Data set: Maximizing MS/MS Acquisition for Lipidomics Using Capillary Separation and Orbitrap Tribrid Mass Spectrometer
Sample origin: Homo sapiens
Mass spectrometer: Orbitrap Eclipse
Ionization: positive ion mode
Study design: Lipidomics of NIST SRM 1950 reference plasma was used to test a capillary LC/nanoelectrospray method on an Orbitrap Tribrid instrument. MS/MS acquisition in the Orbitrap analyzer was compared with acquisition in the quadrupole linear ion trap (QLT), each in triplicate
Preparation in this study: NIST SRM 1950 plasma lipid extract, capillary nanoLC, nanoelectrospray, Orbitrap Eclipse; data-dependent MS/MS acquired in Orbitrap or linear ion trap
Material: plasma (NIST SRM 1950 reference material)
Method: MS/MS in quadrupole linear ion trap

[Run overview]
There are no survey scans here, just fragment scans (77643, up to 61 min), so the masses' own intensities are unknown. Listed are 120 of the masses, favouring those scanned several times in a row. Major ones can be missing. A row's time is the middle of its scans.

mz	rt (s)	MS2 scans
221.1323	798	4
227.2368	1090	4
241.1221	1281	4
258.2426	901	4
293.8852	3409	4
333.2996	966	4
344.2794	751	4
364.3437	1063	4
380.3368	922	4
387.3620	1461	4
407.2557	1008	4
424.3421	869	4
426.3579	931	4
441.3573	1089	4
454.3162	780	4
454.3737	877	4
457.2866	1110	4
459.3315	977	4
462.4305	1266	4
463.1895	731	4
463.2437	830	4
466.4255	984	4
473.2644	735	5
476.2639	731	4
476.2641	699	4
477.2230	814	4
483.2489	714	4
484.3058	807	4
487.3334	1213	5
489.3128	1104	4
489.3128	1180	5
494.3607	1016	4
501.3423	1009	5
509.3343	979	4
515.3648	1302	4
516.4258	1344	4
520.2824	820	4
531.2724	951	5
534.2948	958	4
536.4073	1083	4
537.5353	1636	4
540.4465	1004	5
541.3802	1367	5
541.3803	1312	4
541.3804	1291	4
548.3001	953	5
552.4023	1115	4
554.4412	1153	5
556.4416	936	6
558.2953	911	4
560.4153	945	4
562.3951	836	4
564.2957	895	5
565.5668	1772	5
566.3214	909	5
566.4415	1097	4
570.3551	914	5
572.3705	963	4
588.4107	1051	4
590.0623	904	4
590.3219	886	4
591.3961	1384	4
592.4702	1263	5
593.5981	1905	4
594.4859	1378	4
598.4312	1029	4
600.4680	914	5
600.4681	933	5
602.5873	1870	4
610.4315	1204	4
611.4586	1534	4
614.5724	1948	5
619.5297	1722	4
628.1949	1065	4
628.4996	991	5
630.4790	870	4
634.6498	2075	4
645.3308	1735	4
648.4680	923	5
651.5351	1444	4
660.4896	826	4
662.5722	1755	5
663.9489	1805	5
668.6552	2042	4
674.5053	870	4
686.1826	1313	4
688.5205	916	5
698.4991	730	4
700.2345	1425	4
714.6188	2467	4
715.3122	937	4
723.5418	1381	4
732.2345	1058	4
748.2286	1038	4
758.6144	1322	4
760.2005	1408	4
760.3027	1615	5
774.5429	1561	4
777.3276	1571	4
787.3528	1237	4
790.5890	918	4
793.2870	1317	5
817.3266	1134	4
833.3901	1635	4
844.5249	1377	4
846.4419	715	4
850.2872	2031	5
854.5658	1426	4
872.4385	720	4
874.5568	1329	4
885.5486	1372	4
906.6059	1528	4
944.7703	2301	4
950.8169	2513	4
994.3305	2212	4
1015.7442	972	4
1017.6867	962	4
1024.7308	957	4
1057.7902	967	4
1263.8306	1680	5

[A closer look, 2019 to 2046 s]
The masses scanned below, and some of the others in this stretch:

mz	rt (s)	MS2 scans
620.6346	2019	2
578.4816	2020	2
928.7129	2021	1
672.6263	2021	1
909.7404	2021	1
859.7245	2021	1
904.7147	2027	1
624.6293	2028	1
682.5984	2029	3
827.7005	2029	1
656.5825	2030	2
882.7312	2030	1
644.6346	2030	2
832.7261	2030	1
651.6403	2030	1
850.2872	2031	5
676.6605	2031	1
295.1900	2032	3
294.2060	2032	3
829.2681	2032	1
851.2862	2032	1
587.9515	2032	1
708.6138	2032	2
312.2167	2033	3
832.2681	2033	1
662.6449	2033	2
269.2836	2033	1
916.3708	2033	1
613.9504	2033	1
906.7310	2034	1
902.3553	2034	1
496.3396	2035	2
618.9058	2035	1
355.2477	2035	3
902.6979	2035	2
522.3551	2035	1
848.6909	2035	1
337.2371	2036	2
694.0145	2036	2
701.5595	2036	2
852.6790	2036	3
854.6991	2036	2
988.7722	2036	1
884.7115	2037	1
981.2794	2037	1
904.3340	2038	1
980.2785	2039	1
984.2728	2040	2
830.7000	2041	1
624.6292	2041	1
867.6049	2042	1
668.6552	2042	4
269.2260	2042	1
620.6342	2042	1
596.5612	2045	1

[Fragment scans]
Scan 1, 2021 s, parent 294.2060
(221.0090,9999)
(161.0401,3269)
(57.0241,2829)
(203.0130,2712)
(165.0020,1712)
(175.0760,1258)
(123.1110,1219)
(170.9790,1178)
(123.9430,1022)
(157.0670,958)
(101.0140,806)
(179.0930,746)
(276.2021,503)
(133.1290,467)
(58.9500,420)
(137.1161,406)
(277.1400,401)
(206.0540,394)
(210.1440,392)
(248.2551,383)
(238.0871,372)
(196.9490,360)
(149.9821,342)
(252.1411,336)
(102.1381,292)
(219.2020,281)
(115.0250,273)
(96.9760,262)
Best ion formula, uncertain: C17H28NO3+. A better scan would help confirm this. Much of the strong signal is not assigned to this ion.

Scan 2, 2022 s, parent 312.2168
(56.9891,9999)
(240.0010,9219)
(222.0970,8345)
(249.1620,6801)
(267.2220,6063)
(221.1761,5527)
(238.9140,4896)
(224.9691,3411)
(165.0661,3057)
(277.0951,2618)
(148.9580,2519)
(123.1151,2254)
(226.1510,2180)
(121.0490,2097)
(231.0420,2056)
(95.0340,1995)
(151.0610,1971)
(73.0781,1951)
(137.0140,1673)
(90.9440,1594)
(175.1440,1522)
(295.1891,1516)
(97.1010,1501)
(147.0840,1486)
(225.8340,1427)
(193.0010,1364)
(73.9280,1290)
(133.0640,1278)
Best ion formula, uncertain: C17H30NO4+. Much of the strong signal is not assigned to this ion.

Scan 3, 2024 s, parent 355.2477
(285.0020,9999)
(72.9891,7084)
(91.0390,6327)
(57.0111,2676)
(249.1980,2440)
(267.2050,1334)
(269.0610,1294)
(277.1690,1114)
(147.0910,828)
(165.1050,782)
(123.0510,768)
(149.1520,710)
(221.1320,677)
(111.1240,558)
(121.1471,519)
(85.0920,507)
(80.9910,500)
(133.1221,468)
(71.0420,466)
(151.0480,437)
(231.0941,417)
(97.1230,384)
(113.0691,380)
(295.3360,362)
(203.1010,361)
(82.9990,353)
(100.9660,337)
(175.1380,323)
Unassigned.

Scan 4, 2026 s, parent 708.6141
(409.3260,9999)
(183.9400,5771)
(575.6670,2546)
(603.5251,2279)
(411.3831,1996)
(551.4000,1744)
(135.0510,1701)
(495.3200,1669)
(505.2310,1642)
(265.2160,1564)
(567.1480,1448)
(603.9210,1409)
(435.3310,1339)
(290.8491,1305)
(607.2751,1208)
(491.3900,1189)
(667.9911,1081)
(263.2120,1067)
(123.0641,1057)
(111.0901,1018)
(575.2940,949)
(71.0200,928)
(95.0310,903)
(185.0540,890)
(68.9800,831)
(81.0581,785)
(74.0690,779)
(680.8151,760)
Best ion formula, uncertain: C43H82NO6+. Much of the strong signal is not assigned to this ion.

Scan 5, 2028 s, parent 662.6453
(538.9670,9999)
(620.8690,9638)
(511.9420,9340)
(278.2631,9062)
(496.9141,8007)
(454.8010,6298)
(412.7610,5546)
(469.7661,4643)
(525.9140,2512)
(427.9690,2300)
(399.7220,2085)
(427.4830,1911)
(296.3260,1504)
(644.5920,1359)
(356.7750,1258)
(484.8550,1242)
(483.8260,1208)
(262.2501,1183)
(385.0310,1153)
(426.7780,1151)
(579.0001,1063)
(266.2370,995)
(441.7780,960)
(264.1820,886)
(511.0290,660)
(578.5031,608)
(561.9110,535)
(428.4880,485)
Likely inorganic or metal-containing ion.

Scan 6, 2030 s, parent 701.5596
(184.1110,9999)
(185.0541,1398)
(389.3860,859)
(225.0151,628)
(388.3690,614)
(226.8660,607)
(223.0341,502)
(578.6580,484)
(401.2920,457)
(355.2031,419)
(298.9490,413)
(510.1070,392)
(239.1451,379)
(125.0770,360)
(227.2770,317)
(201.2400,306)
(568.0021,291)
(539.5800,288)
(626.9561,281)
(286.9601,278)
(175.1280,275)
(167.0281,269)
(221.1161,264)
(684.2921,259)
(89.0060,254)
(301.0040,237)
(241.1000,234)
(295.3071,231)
Tentatively the lipid SM 34:2;O2 (C39H77N2O6P, [M+H]+).
Peak assignments:
- 401.2920 C21H42N2O3P+
- 355.2031 C19H32O4P+
- 184.1110 C13H14N+

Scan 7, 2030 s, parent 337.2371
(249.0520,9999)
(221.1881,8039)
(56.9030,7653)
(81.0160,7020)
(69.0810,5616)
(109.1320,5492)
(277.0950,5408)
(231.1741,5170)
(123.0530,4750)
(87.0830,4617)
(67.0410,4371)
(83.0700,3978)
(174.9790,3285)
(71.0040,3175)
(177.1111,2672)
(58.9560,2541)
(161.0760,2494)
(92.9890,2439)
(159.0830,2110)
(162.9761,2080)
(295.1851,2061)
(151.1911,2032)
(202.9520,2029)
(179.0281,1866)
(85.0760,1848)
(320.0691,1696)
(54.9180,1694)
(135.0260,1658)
Best ion formula, uncertain: C20H33O4+. Much of the strong signal is not assigned to this ion.

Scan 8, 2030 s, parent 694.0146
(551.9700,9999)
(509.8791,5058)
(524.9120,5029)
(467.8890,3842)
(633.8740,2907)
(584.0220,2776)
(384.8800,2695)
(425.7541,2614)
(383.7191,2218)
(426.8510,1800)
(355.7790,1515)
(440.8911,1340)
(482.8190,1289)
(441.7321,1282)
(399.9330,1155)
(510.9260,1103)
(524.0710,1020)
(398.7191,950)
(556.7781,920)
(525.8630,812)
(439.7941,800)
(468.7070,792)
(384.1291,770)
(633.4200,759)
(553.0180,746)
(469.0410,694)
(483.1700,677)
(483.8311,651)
Likely inorganic or metal-containing ion.

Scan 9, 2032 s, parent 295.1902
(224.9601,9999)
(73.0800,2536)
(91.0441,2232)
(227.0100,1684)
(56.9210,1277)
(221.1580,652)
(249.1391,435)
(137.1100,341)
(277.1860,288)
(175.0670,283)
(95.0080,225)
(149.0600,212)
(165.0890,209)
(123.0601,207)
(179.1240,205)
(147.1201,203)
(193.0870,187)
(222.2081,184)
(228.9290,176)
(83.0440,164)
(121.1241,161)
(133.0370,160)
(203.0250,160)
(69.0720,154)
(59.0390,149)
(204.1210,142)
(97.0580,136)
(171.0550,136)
Likely siloxane background ion. A better scan would help confirm this.

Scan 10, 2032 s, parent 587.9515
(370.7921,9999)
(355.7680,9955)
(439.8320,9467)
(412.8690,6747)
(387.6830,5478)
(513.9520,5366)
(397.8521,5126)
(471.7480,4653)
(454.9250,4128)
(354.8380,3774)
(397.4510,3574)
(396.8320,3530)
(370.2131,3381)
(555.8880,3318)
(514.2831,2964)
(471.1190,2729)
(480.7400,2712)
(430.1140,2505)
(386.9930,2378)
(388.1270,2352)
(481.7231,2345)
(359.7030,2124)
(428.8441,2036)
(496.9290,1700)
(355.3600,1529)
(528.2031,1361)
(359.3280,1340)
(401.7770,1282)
Likely inorganic or metal-containing ion.

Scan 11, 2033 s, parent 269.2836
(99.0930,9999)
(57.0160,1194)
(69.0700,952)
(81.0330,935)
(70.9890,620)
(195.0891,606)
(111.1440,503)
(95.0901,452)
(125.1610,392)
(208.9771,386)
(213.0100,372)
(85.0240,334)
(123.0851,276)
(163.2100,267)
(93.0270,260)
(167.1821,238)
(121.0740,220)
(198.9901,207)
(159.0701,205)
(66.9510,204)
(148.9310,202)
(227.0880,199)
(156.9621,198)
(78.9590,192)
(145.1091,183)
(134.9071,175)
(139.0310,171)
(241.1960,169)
Unknown.

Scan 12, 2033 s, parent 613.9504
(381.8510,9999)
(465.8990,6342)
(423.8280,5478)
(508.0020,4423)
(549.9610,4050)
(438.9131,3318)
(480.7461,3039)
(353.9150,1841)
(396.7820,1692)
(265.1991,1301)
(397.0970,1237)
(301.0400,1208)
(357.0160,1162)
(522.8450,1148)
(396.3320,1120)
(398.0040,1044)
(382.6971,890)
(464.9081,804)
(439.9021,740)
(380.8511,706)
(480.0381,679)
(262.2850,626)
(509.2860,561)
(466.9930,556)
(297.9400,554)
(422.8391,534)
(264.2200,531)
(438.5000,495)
Likely inorganic or metal-containing ion.

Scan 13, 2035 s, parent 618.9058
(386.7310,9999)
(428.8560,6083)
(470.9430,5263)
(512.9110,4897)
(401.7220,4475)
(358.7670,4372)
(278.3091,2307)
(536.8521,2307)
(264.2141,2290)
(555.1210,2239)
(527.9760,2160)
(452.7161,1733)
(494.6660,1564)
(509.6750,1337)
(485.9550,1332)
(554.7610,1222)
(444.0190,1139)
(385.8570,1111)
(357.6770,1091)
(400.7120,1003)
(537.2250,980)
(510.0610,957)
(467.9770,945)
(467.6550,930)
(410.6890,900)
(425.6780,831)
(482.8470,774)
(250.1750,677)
Likely inorganic or metal-containing ion.

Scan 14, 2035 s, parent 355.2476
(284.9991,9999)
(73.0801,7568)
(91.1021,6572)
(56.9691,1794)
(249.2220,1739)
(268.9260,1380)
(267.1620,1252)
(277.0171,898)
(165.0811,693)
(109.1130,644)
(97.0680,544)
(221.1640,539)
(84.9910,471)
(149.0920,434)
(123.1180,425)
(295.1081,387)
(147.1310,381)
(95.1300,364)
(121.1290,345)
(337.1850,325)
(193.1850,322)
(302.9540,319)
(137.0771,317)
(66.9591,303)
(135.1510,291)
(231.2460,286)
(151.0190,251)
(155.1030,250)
Likely siloxane background ion. A better scan would help confirm this.

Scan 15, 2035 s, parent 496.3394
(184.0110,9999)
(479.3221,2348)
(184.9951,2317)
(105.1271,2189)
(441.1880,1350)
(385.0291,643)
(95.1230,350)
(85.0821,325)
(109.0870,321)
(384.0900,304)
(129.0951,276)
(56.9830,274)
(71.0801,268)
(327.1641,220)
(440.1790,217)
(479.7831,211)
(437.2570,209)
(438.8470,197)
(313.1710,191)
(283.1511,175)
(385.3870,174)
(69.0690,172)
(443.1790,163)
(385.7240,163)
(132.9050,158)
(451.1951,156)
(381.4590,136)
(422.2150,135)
Best ion formula, uncertain: C24H51NO7P+. A better scan would help confirm this. Much of the strong signal is not assigned to this ion.

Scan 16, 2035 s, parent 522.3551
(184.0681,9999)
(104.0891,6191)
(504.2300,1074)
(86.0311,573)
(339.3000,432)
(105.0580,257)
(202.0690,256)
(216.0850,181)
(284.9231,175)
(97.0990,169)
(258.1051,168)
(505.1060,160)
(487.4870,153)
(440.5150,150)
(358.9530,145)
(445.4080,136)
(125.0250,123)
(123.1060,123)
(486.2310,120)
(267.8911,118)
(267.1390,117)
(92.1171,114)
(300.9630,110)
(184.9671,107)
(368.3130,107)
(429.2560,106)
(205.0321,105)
Best ion formula, uncertain: C26H53NO7P+. Much of the strong signal is not assigned to this ion.

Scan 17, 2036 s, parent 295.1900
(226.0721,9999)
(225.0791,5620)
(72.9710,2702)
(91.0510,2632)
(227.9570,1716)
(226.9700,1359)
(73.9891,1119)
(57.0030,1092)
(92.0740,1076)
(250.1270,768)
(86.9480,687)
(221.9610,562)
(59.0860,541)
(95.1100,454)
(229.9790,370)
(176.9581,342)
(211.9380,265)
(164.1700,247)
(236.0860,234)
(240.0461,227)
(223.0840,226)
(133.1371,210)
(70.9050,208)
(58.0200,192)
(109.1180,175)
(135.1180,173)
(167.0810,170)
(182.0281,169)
Likely siloxane background ion. A better scan would help confirm this.

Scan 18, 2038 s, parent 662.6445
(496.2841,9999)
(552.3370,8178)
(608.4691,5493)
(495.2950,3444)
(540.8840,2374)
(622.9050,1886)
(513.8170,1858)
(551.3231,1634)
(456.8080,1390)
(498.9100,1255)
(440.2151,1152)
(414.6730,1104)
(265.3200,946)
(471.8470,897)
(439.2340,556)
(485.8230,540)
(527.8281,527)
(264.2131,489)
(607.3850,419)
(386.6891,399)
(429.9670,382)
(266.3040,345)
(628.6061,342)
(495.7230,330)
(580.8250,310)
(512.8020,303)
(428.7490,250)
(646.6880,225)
Ion formula C43H84NO3+; adduct and structure open. A better scan would help confirm this. Much of the strong signal is not assigned to this ion.

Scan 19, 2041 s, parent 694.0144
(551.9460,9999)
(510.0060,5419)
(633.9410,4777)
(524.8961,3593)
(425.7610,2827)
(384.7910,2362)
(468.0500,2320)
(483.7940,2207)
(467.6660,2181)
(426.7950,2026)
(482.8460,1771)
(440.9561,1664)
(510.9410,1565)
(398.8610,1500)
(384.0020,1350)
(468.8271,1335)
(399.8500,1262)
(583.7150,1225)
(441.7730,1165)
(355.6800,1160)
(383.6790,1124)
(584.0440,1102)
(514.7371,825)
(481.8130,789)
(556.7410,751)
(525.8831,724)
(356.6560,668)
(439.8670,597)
Likely inorganic or metal-containing ion.

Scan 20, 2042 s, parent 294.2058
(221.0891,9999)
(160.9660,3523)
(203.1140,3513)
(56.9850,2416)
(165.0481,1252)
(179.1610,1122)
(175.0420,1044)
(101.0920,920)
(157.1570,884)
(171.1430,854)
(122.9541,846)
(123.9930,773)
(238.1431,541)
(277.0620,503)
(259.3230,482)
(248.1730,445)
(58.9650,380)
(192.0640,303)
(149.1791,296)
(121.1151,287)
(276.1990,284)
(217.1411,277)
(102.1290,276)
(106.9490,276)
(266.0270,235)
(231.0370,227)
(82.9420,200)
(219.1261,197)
Best ion formula, uncertain: C17H28NO3+. A better scan would help confirm this. Much of the strong signal is not assigned to this ion.

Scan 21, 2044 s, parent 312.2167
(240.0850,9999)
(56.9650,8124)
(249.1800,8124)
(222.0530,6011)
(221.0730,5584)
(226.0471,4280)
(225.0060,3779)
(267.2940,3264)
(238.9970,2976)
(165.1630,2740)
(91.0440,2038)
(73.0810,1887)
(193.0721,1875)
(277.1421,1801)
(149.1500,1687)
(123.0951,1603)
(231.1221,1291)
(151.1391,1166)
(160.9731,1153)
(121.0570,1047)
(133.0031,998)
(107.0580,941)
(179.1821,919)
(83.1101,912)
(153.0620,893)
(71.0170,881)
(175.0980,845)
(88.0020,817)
Best ion formula, uncertain: C17H30NO4+. Much of the strong signal is not assigned to this ion.

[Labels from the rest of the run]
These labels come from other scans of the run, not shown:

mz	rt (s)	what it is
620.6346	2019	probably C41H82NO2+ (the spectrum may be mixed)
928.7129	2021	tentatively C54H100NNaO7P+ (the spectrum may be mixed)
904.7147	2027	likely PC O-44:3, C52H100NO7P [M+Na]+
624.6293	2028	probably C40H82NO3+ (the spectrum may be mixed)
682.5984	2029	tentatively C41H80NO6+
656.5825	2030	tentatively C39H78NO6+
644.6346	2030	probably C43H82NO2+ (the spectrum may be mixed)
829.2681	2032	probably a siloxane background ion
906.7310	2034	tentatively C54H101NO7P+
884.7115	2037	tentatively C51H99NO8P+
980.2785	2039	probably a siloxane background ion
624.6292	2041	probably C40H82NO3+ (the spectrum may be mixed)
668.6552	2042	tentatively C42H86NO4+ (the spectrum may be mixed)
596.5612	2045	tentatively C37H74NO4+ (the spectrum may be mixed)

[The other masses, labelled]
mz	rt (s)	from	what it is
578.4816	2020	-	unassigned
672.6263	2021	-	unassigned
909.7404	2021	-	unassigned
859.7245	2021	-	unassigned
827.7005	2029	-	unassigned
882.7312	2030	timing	probably [M+H]+ of the molecule that gives 904.7147 (likely PC O-44:3)
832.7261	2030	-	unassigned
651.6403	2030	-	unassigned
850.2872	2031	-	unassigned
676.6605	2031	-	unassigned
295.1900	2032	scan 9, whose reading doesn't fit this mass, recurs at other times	unassigned (perhaps background, or a peak's tail)
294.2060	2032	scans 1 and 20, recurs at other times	tentatively C17H28NO3+ (the spectrum may be mixed) (perhaps background, or a peak's tail)
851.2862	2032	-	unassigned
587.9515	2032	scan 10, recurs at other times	probably an inorganic or metal-containing ion (perhaps background, or a peak's tail)
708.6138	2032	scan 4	tentatively C43H82NO6+ (the spectrum may be mixed)
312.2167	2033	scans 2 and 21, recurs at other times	tentatively C17H30NO4+ (the spectrum may be mixed) (perhaps background, or a peak's tail)
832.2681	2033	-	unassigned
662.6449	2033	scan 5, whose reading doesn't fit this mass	unassigned
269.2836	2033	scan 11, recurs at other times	unassigned (perhaps background, or a peak's tail)
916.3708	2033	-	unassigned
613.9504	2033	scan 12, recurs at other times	probably an inorganic or metal-containing ion (perhaps background, or a peak's tail)
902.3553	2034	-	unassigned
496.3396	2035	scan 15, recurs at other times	tentatively C24H51NO7P+ (the spectrum may be mixed) (perhaps background, or a peak's tail)
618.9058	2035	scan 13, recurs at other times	probably an inorganic or metal-containing ion (perhaps background, or a peak's tail)
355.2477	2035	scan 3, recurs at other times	unassigned (perhaps background, or a peak's tail)
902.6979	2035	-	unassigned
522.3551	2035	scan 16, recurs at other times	tentatively C26H53NO7P+ (the spectrum may be mixed) (perhaps background, or a peak's tail)
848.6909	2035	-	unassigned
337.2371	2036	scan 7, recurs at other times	tentatively C20H33O4+ (the spectrum may be mixed) (perhaps background, or a peak's tail)
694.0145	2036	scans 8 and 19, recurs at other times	probably an inorganic or metal-containing ion (perhaps background, or a peak's tail)
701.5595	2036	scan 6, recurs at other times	tentatively SM 34:2;O2, C39H77N2O6P [M+H]+ (perhaps background, or a peak's tail)
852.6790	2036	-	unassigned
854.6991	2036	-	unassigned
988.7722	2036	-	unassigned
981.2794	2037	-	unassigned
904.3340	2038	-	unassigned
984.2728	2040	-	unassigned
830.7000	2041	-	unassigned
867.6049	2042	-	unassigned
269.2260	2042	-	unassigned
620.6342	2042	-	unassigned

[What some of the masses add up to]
- At 2027 s, 2 masses probably come from one molecule, likely PC O-44:3 (C52H100NO7P): 904.7147 [M+Na]+ and 882.7312 [M+H]+.